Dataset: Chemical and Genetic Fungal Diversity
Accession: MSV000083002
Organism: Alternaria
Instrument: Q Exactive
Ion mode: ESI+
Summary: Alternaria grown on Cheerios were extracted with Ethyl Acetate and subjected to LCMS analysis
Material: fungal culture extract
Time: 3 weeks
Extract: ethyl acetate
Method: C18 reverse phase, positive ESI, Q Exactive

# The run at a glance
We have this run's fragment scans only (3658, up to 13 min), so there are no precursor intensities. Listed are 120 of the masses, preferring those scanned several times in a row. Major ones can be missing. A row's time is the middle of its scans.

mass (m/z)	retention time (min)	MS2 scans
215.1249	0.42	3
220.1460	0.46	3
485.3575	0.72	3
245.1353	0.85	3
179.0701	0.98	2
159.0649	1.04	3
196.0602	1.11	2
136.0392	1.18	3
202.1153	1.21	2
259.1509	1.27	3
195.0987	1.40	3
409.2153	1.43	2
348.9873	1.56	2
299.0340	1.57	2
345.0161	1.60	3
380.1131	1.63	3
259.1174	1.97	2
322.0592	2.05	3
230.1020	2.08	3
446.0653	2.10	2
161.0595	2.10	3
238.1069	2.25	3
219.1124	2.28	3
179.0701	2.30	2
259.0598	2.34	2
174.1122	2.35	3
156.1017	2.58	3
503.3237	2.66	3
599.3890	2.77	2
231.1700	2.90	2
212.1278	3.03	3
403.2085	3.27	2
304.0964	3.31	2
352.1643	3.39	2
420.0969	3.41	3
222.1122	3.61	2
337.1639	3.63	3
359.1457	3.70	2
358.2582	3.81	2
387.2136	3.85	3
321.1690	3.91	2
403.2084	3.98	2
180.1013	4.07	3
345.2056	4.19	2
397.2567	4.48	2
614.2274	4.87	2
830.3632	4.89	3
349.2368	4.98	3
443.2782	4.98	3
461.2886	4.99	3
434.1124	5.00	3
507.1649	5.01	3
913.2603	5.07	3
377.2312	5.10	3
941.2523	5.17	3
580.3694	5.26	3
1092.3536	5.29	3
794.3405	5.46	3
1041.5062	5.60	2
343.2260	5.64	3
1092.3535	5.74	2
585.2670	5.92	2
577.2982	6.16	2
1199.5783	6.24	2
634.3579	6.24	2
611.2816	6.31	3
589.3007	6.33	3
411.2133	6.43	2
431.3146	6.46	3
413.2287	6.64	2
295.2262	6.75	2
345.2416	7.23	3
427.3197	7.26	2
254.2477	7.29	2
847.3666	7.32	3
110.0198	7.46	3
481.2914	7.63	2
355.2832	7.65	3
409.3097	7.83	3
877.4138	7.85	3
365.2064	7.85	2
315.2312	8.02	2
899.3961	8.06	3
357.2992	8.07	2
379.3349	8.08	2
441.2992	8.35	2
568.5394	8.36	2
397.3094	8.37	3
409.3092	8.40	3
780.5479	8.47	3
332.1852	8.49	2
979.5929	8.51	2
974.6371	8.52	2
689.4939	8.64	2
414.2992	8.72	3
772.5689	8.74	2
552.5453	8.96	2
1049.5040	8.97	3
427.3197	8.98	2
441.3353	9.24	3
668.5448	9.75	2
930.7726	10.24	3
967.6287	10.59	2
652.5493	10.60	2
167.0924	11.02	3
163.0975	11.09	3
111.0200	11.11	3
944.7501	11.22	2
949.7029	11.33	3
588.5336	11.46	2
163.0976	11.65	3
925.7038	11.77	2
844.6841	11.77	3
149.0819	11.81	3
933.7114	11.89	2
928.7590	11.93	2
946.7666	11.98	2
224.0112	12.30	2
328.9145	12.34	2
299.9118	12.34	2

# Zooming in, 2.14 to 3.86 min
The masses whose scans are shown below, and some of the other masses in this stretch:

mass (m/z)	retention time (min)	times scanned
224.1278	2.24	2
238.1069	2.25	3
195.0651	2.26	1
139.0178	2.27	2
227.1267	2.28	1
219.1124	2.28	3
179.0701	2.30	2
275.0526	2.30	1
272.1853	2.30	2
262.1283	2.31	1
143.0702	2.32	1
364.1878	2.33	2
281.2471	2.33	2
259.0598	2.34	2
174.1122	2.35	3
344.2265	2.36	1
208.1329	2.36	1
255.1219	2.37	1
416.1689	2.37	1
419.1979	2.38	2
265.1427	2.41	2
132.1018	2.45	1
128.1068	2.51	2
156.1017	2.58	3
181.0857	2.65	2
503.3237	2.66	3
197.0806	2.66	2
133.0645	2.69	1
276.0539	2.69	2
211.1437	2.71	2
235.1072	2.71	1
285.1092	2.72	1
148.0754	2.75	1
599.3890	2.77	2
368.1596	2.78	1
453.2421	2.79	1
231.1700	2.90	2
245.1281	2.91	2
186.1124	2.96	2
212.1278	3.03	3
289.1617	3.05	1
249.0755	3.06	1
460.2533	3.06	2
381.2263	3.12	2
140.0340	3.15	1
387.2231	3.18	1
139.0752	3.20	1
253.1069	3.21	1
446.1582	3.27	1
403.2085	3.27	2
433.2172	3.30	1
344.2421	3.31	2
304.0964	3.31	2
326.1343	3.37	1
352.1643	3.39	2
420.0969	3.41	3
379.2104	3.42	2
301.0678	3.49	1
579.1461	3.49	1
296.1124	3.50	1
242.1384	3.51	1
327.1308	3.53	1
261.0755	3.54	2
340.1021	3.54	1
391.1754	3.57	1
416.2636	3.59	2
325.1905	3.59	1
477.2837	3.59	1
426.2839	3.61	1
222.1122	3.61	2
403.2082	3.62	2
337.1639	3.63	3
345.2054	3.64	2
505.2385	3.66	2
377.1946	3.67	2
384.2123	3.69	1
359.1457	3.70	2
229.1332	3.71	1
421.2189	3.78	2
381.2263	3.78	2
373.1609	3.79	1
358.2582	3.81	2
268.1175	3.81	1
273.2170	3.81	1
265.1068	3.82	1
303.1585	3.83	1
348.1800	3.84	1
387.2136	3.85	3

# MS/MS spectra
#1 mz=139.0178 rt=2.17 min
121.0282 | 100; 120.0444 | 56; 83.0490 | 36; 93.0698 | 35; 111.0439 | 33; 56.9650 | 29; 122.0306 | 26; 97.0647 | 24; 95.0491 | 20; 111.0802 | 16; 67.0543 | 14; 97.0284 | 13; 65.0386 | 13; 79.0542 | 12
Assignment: Low-mass fragments fit 65.0386 C5H5+.

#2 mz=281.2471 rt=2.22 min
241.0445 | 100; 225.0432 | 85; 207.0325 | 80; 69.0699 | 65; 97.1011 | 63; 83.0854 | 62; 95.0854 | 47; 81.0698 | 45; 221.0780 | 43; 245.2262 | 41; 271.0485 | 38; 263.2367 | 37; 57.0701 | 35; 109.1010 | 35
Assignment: Ion formula C18H33O2+; adduct and structure open.
Fragment ions: 263.2367 = C18H31O+ (H2O lost) | 245.2262 = C18H29+ (2 H2O lost) | 109.1010 = C8H13+ (C10H20O2 lost) | 97.1011 = C7H13+ (C11H20O2 lost) | 95.0854 = C7H11+ (C11H22O2 lost) | 83.0854 = C6H11+ (C12H22O2 lost) | 81.0698 = C6H9+ | 69.0699 = C5H9+ | 57.0701 = C4H9+

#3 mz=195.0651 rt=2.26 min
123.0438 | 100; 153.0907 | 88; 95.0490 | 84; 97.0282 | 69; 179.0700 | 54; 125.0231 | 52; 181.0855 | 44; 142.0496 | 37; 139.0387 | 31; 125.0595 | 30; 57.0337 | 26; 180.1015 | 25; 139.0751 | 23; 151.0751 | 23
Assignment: Ion C10H11O4+, likely [M+H]+ of C10H10O4; structure open.
Fragment ions: 151.0751 = C9H11O2+ (CO2 lost) | 139.0751 = C8H11O2+ (C2O2 lost) | 139.0387 = C7H7O3+ (C3H4O lost) | 125.0595 = C7H9O2+ (C3H2O2 lost) | 125.0231 = C6H5O3+ (C4H6O lost) | 123.0438 = C7H7O2+ (C3H4O2 lost) | 97.0282 = C5H5O2+ (C5H6O2 lost) | 95.0490 = C6H7O+ (C4H4O3 lost) | 57.0337 = C3H5O+ (C7H6O3 lost)

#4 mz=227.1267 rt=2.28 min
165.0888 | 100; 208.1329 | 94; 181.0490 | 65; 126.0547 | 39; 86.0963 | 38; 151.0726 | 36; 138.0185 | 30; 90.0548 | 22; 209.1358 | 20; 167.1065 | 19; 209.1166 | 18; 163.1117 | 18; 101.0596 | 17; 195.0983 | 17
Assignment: Losses from the precursor: H2O to 209.1166, C2H4O2 to 167.1065, CH2O2 + H2O to 163.1117. Low-mass fragments fit 167.1065 C10H15O2+, 163.1117 C11H15O+, 101.0596 C5H9O2+, 90.0548 C3H8NO2+, 86.0963 C5H12N+.

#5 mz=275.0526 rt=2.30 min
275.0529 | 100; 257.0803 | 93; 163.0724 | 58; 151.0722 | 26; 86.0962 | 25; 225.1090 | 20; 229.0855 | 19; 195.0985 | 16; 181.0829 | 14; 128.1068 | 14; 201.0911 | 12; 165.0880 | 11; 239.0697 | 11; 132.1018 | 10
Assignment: No confident match or formula.

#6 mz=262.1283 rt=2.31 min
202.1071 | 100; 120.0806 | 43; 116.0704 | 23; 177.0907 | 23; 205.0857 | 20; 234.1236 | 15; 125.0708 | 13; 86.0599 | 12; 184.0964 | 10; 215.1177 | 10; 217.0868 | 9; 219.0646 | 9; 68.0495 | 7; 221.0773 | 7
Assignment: Ion C11H20NO6+, likely [M+H]+ of C11H19NO6; structure open.
Fragment ions: 202.1071 = C9H16NO4+ (C2H4O2 lost) | 184.0964 = C9H14NO3+ (C2H6O3 lost) | 120.0806 = C8H10N+ | 116.0704 = C5H10NO2+ (C6H10O4 lost) | 86.0599 = C4H8NO+ (C7H12O5 lost) | 68.0495 = C4H6N+ (C7H14O6 lost)
Structure candidates for C11H19NO6 [M+H]+, most likely first: CC(=O)OCC(C)(C)C(O)C(=O)NCCC(=O)O (in silico): 13% | CC(=O)OC(=O)CCNC(=O)C(O)C(C)(C)CO: 6% | something else: 81%

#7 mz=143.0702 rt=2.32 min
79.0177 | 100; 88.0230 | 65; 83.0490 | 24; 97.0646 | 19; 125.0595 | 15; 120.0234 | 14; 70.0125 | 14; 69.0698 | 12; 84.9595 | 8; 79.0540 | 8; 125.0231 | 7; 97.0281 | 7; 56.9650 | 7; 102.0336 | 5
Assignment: Ion C7H11O3+, likely [M+H]+ of C7H10O3; structure open.
Fragment ions: 125.0595 = C7H9O2+ (H2O lost) | 97.0646 = C6H9O+ (CH2O2 lost) | 97.0281 = C5H5O2+ (C2H6O lost) | 83.0490 = C5H7O+ (C2H4O2 lost) | 79.0540 = C6H7+ (CH2O2 + H2O lost) | 79.0177 = C5H3O+ | 69.0698 = C5H9+ (C2H2O3 lost)

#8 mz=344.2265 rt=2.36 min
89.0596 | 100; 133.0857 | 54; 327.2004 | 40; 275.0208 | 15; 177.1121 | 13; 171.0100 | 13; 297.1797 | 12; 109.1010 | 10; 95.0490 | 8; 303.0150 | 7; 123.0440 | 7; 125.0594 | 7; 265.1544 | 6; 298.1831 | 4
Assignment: Tentatively heptaethylene glycol, OCCOCCOCCOCCOCCOCCOCCO (C14H30O8, [M+NH4]+).
Fragment ions: 327.2004 = C14H31O8+ (NH3 lost) | 177.1121 = C8H17O4+ | 133.0857 = C6H13O3+ | 125.0594 = C7H9O2+ | 123.0440 = C7H7O2+ | 109.1010 = C8H13+ | 95.0490 = C6H7O+ | 89.0596 = C4H9O2+
Structure candidates for C14H30O8 [M+NH4]+, most likely first: heptaethylene glycol, OCCOCCOCCOCCOCCOCCOCCO: 62% | something else: 38%

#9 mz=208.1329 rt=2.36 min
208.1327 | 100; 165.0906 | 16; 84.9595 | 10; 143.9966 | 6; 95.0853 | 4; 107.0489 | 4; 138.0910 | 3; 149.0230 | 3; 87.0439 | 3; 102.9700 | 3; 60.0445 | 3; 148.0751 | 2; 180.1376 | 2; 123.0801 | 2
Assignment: Ion formula C12H18NO2+; adduct and structure open. A better scan would help confirm this.
Fragment ions: 208.1327 = C12H18NO2+ (precursor) | 180.1376 = C11H18NO+ (CO lost) | 165.0906 = C10H13O2+ (C2H5N lost) | 148.0751 = C9H10NO+ (C3H8O lost) | 138.0910 = C8H12NO+ (C4H6O lost) | 123.0801 = C8H11O+ (C4H7NO lost) | 107.0489 = C7H7O+ (C5H11NO lost) | 95.0853 = C7H11+ (C5H7NO2 lost) | 87.0439 = C4H7O2+ (C8H11N lost) | 60.0445 = C2H6NO+ (C10H12O lost)

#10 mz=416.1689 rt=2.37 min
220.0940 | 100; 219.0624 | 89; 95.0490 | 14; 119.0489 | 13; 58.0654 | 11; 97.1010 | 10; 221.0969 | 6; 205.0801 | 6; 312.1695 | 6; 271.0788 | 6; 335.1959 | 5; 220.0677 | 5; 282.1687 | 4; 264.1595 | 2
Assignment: Low-mass fragments fit 97.1010 C7H13+, 95.0490 C6H7O+, 58.0654 C3H8N+.

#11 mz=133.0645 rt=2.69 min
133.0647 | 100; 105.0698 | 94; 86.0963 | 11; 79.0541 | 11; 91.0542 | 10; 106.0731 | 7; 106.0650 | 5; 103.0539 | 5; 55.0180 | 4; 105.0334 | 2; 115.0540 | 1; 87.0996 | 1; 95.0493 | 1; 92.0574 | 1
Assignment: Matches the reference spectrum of cinnamaldehyde. Formula C9H8O, ion [M+H]+, structure c1(C=CC=O)ccccc1. Isomers are not excluded.
Fragment ions: 133.0647 = C9H9O+ (precursor) | 115.0540 = C9H7+ (H2O lost) | 105.0698 = C8H9+ (CO lost) | 103.0539 = C8H7+ (CH2O lost) | 91.0542 = C7H7+ (C2H2O lost) | 79.0541 = C6H7+ (C3H2O lost) | 55.0180 = C3H3O+ (C6H6 lost)

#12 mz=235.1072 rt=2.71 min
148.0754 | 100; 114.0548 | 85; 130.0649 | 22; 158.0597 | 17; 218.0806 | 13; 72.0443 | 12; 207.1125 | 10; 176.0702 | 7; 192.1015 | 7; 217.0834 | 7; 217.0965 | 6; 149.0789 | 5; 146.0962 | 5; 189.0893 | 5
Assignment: Ion formula C12H15N2O3+; adduct and structure open.
Fragment ions: 218.0806 = C12H12NO3+ (NH3 lost) | 217.0965 = C12H13N2O2+ (H2O lost) | 207.1125 = C11H15N2O2+ (CO lost) | 192.1015 = C11H14NO2+ (HNCO lost) | 176.0702 = C10H10NO2+ (C2H5NO lost) | 158.0597 = C10H8NO+ (C2H7NO2 lost) | 148.0754 = C9H10NO+ (C3H5NO2 lost) | 146.0962 = C10H12N+ (C2H3NO3 lost) | 130.0649 = C9H8N+ (C3H7NO3 lost) | 114.0548 = C5H8NO2+ (C7H7NO lost) | 72.0443 = C3H6NO+ (C9H9NO2 lost)

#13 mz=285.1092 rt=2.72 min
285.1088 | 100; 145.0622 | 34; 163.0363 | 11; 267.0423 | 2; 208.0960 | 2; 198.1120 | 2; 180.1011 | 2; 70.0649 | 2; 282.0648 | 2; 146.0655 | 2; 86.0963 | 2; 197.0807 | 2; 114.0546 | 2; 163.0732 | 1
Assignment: Ion C15H18NaO4+, likely [M+Na]+ of C15H18O4; structure open.
Fragment ions: 285.1088 = C15H18NaO4+ (precursor) | 197.0807 = C10H13O4+ (C5H5Na lost) | 163.0732 = C8H12NaO2+ (C7H6O2 lost) | 163.0363 = C7H8NaO3+ (C8H10O lost) | 145.0622 = C8H10NaO+ (C7H8O3 lost)
Structure candidates for C15H18O4 [M+Na]+, most likely first: Helenalin, C=C1C(=O)OC2CC(C)C3C=CC(=O)C3(C)C(O)C12: 8% | CC(OC(=O)C1=CC2OC2CC1)C1=CC2OC2CC1: 5% | something else: 87%

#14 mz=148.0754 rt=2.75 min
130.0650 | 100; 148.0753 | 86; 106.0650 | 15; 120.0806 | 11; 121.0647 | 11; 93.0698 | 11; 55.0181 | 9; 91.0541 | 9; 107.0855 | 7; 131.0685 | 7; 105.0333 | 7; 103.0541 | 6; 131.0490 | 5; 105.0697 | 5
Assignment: Ion formula C9H10NO+; adduct and structure open. Possibly formed in the source.
Fragment ions: 148.0753 = C9H10NO+ (precursor) | 131.0490 = C9H7O+ (NH3 lost) | 130.0650 = C9H8N+ (H2O lost) | 121.0647 = C8H9O+ (HCN lost) | 120.0806 = C8H10N+ (CO lost) | 106.0650 = C7H8N+ (C2H2O lost) | 105.0697 = C8H9+ (HNCO lost) | 105.0333 = C7H5O+ (C2H5N lost) | 103.0541 = C8H7+ (CH3NO lost) | 93.0698 = C7H9+ (C2HNO lost) | 91.0541 = C7H7+ (C2H3NO lost) | 55.0181 = C3H3O+ (C6H7N lost)

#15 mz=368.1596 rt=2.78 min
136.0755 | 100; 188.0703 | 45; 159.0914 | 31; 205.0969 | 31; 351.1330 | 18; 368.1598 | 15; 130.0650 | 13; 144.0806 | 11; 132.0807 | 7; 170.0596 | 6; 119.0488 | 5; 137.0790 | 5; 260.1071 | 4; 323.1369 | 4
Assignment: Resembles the [M+H]+ spectrum of H-phe-trp-oh (NC(Cc1ccccc1)C(=O)NC(Cc1c[nH]c2ccccc12)C(=O)O, m/z 352.1656); the precursor differs by +O. Formula C20H21N3O4, [M+H]+. Likely change: an extra oxygen (hydroxylated or oxidized form). The link is tentative.
Fragment ions: 368.1598 = C20H22N3O4+ (precursor) | 205.0969 = C11H13N2O2+ (C9H9NO2 lost) | 188.0703 = C11H10NO2+ (C9H12N2O2 lost) | 159.0914 = C10H11N2+ | 144.0806 = C10H10N+ | 136.0755 = C8H10NO+ | 132.0807 = C9H10N+ | 130.0650 = C9H8N+ | 119.0488 = C8H7O+

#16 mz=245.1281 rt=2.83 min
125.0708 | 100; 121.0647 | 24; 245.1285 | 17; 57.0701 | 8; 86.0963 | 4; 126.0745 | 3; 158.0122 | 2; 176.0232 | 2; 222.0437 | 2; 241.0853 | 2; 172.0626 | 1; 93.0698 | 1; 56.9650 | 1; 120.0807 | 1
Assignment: Best ion formula, uncertain: C14H17N2O2+.
Fragment ions: 245.1285 = C14H17N2O2+ (precursor) | 125.0708 = C6H9N2O+ (C8H8O lost) | 121.0647 = C8H9O+ (C6H8N2O lost) | 57.0701 = C4H9+ (C10H8N2O2 lost)

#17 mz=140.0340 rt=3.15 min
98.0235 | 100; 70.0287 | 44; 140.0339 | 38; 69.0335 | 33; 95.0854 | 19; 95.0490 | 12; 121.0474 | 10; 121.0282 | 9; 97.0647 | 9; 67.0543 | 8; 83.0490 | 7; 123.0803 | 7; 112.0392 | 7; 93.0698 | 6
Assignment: Ion formula C6H6NO3+; adduct and structure open.
Fragment ions: 140.0339 = C6H6NO3+ (precursor) | 112.0392 = C5H6NO2+ (CO lost) | 98.0235 = C4H4NO2+ (C2H2O lost) | 70.0287 = C3H4NO+ (C3H2O2 lost) | 69.0335 = C4H5O+ (C2HNO2 lost)

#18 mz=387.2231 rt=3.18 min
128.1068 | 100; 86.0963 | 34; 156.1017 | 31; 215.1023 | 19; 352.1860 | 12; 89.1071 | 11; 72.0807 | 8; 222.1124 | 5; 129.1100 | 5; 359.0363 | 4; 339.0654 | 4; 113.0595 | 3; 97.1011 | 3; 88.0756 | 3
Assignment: Ion C17H31N4O6+, likely [M+NH4]+ of C17H27N3O6; structure open.
Fragment ions: 352.1860 = C17H26N3O5+ (H2O + NH3 lost) | 222.1124 = C12H16NO3+ (C5H15N3O3 lost) | 215.1023 = C9H15N2O4+ (C8H16N2O2 lost) | 156.1017 = C8H14NO2+ | 128.1068 = C7H14NO+ | 89.1071 = C4H13N2+ | 86.0963 = C5H12N+ | 72.0807 = C4H10N+

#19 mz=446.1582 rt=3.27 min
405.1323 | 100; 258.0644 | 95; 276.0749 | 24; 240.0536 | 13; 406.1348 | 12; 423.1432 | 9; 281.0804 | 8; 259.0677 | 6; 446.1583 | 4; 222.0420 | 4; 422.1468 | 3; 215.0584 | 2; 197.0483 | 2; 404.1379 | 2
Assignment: Tentative formulas, best first: C18H28N3O8S+ 0.40.

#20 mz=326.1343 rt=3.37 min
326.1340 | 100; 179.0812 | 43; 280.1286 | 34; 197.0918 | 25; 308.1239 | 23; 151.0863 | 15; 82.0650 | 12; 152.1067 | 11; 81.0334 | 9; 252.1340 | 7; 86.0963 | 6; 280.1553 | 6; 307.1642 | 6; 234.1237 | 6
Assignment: Ion C14H20N3O6+, likely [M+H]+ of C14H19N3O6; structure open.
Fragment ions: 326.1340 = C14H20N3O6+ (precursor) | 308.1239 = C14H18N3O5+ (H2O lost) | 280.1286 = C13H18N3O4+ (CH2O2 lost) | 252.1340 = C12H18N3O3+ (C2H2O3 lost) | 234.1237 = C12H16N3O2+ (C2H4O4 lost) | 197.0918 = C9H13N2O3+ (C5H7NO3 lost) | 179.0812 = C9H11N2O2+ (C5H9NO4 lost) | 152.1067 = C9H14NO+ (C5H6N2O5 lost) | 151.0863 = C8H11N2O+ (C6H9NO5 lost) | 86.0963 = C5H12N+ | 82.0650 = C5H8N+ | 81.0334 = C5H5O+

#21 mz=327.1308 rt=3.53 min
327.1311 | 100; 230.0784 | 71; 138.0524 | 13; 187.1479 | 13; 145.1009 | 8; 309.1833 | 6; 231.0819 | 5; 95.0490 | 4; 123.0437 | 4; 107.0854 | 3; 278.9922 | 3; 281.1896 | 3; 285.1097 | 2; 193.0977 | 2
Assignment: Ion C16H20N2NaO4+, likely [M+Na]+ of C16H20N2O4; structure open.
Fragment ions: 327.1311 = C16H20N2NaO4+ (precursor) | 230.0784 = C11H13NNaO3+ (C5H7NO lost) | 187.1479 = C14H19+ (C2HN2NaO4 lost) | 145.1009 = C11H13+ (C5H7N2NaO4 lost) | 138.0524 = C5H9NNaO2+ (C11H11NO2 lost) | 123.0437 = C7H7O2+ | 107.0854 = C8H11+ | 95.0490 = C6H7O+
Structure candidates for C16H20N2O4 [M+Na]+, most likely first: CC(=O)NC(Cc1ccccc1)C(=O)N1CCCC1C(=O)O: 44% | CC(NC(=O)Cc1ccccc1)C(=O)N1CCCC1C(=O)O (in silico): 3% | something else: 53%

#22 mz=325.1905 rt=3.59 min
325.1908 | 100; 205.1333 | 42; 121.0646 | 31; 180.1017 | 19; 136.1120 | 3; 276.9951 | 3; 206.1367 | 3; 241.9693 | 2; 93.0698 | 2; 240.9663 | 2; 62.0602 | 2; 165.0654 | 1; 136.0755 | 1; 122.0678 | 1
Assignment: Ion formula C20H25N2O2+; adduct and structure open.
Fragment ions: 325.1908 = C20H25N2O2+ (precursor) | 205.1333 = C12H17N2O+ (C8H8O lost) | 180.1017 = C10H14NO2+ (C10H11N lost) | 136.1120 = C9H14N+ (C11H11NO2 lost) | 121.0646 = C8H9O+ | 93.0698 = C7H9+ | 62.0602 = C2H8NO+

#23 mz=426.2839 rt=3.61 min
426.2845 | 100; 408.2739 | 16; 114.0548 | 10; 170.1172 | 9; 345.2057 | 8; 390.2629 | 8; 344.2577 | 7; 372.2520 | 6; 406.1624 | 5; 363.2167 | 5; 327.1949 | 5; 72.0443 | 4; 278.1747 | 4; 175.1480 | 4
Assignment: Ion formula C23H40NO6+; adduct and structure open.
Fragment ions: 426.2845 = C23H40NO6+ (precursor) | 408.2739 = C23H38NO5+ (H2O lost) | 390.2629 = C23H36NO4+ (2 H2O lost) | 372.2520 = C23H34NO3+ (3 H2O lost) | 363.2167 = C21H31O5+ | 345.2057 = C21H29O4+ | 344.2577 = C22H34NO2+ | 327.1949 = C21H27O3+ | 278.1747 = C16H24NO3+ (C7H16O3 lost) | 175.1480 = C13H19+ | 170.1172 = C9H16NO2+ | 114.0548 = C5H8NO2+ | 72.0443 = C3H6NO+

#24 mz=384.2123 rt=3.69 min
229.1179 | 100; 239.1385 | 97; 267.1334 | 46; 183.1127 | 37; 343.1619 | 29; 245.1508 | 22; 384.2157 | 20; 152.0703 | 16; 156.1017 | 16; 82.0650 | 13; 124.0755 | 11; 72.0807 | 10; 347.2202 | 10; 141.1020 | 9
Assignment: Ion C18H30N3O6+, likely [M+H]+ of C18H29N3O6; structure open.
Fragment ions: 384.2157 = C18H30N3O6+ (precursor) | 267.1334 = C13H19N2O4+ (C5H11NO2 lost) | 239.1385 = C12H19N2O3+ (C6H11NO3 lost) | 229.1179 = C10H17N2O4+ (C8H13NO2 lost) | 183.1127 = C9H15N2O2+ | 156.1017 = C8H14NO2+ | 152.0703 = C8H10NO2+ | 141.1020 = C7H13N2O+ | 124.0755 = C7H10NO+ | 82.0650 = C5H8N+ | 72.0807 = C4H10N+

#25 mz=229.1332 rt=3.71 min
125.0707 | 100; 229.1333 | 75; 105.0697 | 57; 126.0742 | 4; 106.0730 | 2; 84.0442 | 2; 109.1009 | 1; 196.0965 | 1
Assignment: Ion C14H17N2O+, likely [M+H]+ of C14H16N2O; structure open.
Fragment ions: 229.1333 = C14H17N2O+ (precursor) | 125.0707 = C6H9N2O+ (C8H8 lost) | 105.0697 = C8H9+ (C6H8N2O lost)

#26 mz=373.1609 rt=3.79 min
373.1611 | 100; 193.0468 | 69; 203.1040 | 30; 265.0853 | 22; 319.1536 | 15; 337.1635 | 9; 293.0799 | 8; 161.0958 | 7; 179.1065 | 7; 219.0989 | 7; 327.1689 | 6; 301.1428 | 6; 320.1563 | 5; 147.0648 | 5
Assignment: Ion C19H26NaO6+, likely [M+Na]+ of C19H26O6; structure open.
Fragment ions: 373.1611 = C19H26NaO6+ (precursor) | 337.1635 = C18H25O6+ (CHNa lost) | 319.1536 = C18H23O5+ (CH3NaO lost) | 301.1428 = C18H21O4+ | 219.0989 = C11H16NaO3+ (C8H10O3 lost) | 203.1040 = C11H16NaO2+ (C8H10O4 lost) | 193.0468 = C8H10NaO4+ (C11H16O2 lost) | 179.1065 = C11H15O2+ (C8H11NaO4 lost) | 161.0958 = C11H13O+ | 147.0648 = C6H11O4+

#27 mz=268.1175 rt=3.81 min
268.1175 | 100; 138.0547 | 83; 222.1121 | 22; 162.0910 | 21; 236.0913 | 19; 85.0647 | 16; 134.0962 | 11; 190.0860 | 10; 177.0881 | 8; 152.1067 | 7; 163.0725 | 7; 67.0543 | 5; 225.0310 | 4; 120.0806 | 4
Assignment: Best ion formula, uncertain: C13H18NO5+.
Fragment ions: 268.1175 = C13H18NO5+ (precursor) | 236.0913 = C12H14NO4+ (CH4O lost) | 222.1121 = C12H16NO3+ (CH2O2 lost) | 190.0860 = C11H12NO2+ (C2H6O3 lost) | 162.0910 = C10H12NO+ (C3H6O4 lost) | 152.1067 = C9H14NO+ (C4H4O4 lost) | 138.0547 = C7H8NO2+ (C6H10O3 lost) | 134.0962 = C9H12N+ (C4H6O5 lost) | 120.0806 = C8H10N+ (C5H8O5 lost) | 85.0647 = C5H9O+ (C8H9NO4 lost) | 67.0543 = C5H7+

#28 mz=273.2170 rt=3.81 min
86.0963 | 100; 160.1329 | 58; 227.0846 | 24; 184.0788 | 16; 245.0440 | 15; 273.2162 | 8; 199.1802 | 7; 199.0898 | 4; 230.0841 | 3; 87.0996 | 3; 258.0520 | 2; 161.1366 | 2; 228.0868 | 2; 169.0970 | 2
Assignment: Ion C14H29N2O3+, likely [M+H]+ of C14H28N2O3; structure open. Likely class: Carboxylic acids and derivatives.
Fragment ions: 273.2162 = C14H29N2O3+ (precursor) | 199.1802 = C11H23N2O+ (C3H6O2 lost) | 160.1329 = C8H18NO2+ (C6H11NO lost) | 86.0963 = C5H12N+ (C9H17NO3 lost)

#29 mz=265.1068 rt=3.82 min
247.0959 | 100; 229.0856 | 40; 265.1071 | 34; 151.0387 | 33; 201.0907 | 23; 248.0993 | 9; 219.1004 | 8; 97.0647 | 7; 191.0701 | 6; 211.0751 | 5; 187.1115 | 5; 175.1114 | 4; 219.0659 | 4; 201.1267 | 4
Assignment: Ion formula C14H17O5+; adduct and structure open.
Fragment ions: 265.1071 = C14H17O5+ (precursor) | 247.0959 = C14H15O4+ (H2O lost) | 229.0856 = C14H13O3+ (2 H2O lost) | 219.1004 = C13H15O3+ (CH2O2 lost) | 211.0751 = C14H11O2+ (3 H2O lost) | 201.0907 = C13H13O2+ (CH2O2 + H2O lost) | 191.0701 = C11H11O3+ (C3H6O2 lost) | 187.1115 = C13H15O+ (CH2O4 lost) | 175.1114 = C12H15O+ (C2H2O4 lost) | 151.0387 = C8H7O3+ (C6H10O2 lost) | 97.0647 = C6H9O+ (C8H8O4 lost)

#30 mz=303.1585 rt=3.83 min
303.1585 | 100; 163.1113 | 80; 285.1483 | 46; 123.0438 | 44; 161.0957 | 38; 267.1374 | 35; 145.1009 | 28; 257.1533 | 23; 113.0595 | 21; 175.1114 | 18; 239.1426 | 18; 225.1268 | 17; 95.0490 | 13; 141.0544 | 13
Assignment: Ion formula C18H23O4+; adduct and structure open.
Fragment ions: 303.1585 = C18H23O4+ (precursor) | 285.1483 = C18H21O3+ (H2O lost) | 267.1374 = C18H19O2+ (2 H2O lost) | 257.1533 = C17H21O2+ (CH2O2 lost) | 239.1426 = C17H19O+ (CH2O2 + H2O lost) | 225.1268 = C16H17O+ (C2H6O3 lost) | 175.1114 = C12H15O+ (C6H8O3 lost) | 163.1113 = C11H15O+ (C7H8O3 lost) | 161.0957 = C11H13O+ (C7H10O3 lost) | 145.1009 = C11H13+ (C7H10O4 lost) | 141.0544 = C7H9O3+ (C11H14O lost) | 123.0438 = C7H7O2+ (C11H16O2 lost) | 113.0595 = C6H9O2+ (C12H14O2 lost) | 95.0490 = C6H7O+

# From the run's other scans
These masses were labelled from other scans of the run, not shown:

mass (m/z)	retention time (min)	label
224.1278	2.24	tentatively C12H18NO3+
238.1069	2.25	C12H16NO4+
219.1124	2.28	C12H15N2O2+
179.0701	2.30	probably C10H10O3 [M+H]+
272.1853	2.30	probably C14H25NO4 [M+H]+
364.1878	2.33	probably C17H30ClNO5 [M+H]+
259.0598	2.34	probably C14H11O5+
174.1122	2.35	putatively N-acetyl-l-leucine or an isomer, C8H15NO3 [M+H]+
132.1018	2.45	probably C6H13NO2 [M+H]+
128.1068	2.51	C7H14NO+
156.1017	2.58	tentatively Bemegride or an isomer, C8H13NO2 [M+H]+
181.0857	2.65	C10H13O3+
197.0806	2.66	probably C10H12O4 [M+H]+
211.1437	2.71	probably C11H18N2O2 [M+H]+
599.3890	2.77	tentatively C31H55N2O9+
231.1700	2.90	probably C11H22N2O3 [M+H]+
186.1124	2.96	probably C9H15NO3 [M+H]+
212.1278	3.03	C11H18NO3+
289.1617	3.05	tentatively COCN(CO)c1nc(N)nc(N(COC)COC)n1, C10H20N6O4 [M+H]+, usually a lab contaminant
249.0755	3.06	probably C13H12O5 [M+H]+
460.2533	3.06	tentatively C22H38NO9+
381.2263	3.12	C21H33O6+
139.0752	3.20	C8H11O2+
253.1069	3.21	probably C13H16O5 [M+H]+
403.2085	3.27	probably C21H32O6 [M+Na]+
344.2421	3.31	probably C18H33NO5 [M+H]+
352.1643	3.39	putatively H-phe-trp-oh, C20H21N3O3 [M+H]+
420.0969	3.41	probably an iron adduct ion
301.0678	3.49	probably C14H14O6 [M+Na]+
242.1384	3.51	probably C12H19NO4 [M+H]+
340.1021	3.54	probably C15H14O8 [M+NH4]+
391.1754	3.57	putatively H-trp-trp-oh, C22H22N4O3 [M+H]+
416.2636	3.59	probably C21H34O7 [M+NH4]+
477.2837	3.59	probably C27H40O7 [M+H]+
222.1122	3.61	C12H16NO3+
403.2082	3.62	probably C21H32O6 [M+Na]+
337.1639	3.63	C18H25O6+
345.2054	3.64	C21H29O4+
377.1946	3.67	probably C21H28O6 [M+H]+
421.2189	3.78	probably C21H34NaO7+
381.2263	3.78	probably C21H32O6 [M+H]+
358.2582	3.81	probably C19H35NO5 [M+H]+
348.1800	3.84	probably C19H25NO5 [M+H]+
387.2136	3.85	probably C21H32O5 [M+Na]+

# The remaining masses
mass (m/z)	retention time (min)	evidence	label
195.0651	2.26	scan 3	probably C10H10O4 [M+H]+
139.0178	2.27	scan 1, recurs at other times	not assigned (perhaps background, or a peak's tail)
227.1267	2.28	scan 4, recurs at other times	not assigned (perhaps background, or a peak's tail)
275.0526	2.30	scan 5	not assigned
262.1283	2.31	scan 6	probably C11H19NO6 [M+H]+
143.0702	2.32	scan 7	probably C7H10O3 [M+H]+
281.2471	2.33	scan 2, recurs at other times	C18H33O2+ (perhaps background, or a peak's tail)
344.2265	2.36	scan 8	tentatively heptaethylene glycol, C14H30O8 [M+NH4]+, usually a lab contaminant
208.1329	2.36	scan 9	probably C12H18NO2+
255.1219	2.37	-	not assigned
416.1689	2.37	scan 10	not assigned
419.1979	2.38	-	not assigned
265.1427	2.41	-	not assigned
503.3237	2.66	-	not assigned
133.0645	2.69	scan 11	putatively cinnamaldehyde, C9H8O [M+H]+
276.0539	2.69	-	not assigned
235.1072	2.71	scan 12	C12H15N2O3+
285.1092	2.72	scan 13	probably C15H18O4 [M+Na]+
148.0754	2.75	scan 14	C9H10NO+
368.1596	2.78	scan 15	probably C20H21N3O4 [M+H]+
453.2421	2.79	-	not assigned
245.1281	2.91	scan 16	tentatively C14H17N2O2+
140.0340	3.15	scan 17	C6H6NO3+
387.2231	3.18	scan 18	probably C17H27N3O6 [M+NH4]+
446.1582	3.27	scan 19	not assigned
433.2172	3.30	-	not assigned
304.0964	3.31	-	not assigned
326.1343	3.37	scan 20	probably C14H19N3O6 [M+H]+
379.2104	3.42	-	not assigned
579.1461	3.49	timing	probably [2M+Na]+ of the molecule that gives 301.0678 (C14H14O6)
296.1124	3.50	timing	probably [M+NH4]+ of the molecule that gives 301.0678 (C14H14O6)
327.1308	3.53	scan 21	probably C16H20N2O4 [M+Na]+
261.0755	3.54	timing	probably [M+H-H2O]+ of the molecule that gives 301.0678 (C14H14O6)
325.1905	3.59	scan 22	C20H25N2O2+
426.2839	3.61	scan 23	C23H40NO6+
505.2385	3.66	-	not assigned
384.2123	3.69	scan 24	probably C18H29N3O6 [M+H]+
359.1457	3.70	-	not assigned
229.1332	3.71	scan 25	probably C14H16N2O [M+H]+
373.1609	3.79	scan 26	probably C19H26O6 [M+Na]+
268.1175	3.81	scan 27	tentatively C13H18NO5+
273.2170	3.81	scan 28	probably C14H28N2O3 [M+H]+
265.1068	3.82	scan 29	C14H17O5+
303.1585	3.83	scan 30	C18H23O4+

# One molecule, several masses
- At 3.49 min, 4 masses probably come from one molecule, C14H14O6: 301.0678 [M+Na]+, 296.1124 [M+NH4]+, 261.0755 [M+H-H2O]+ and 579.1461 [2M+Na]+.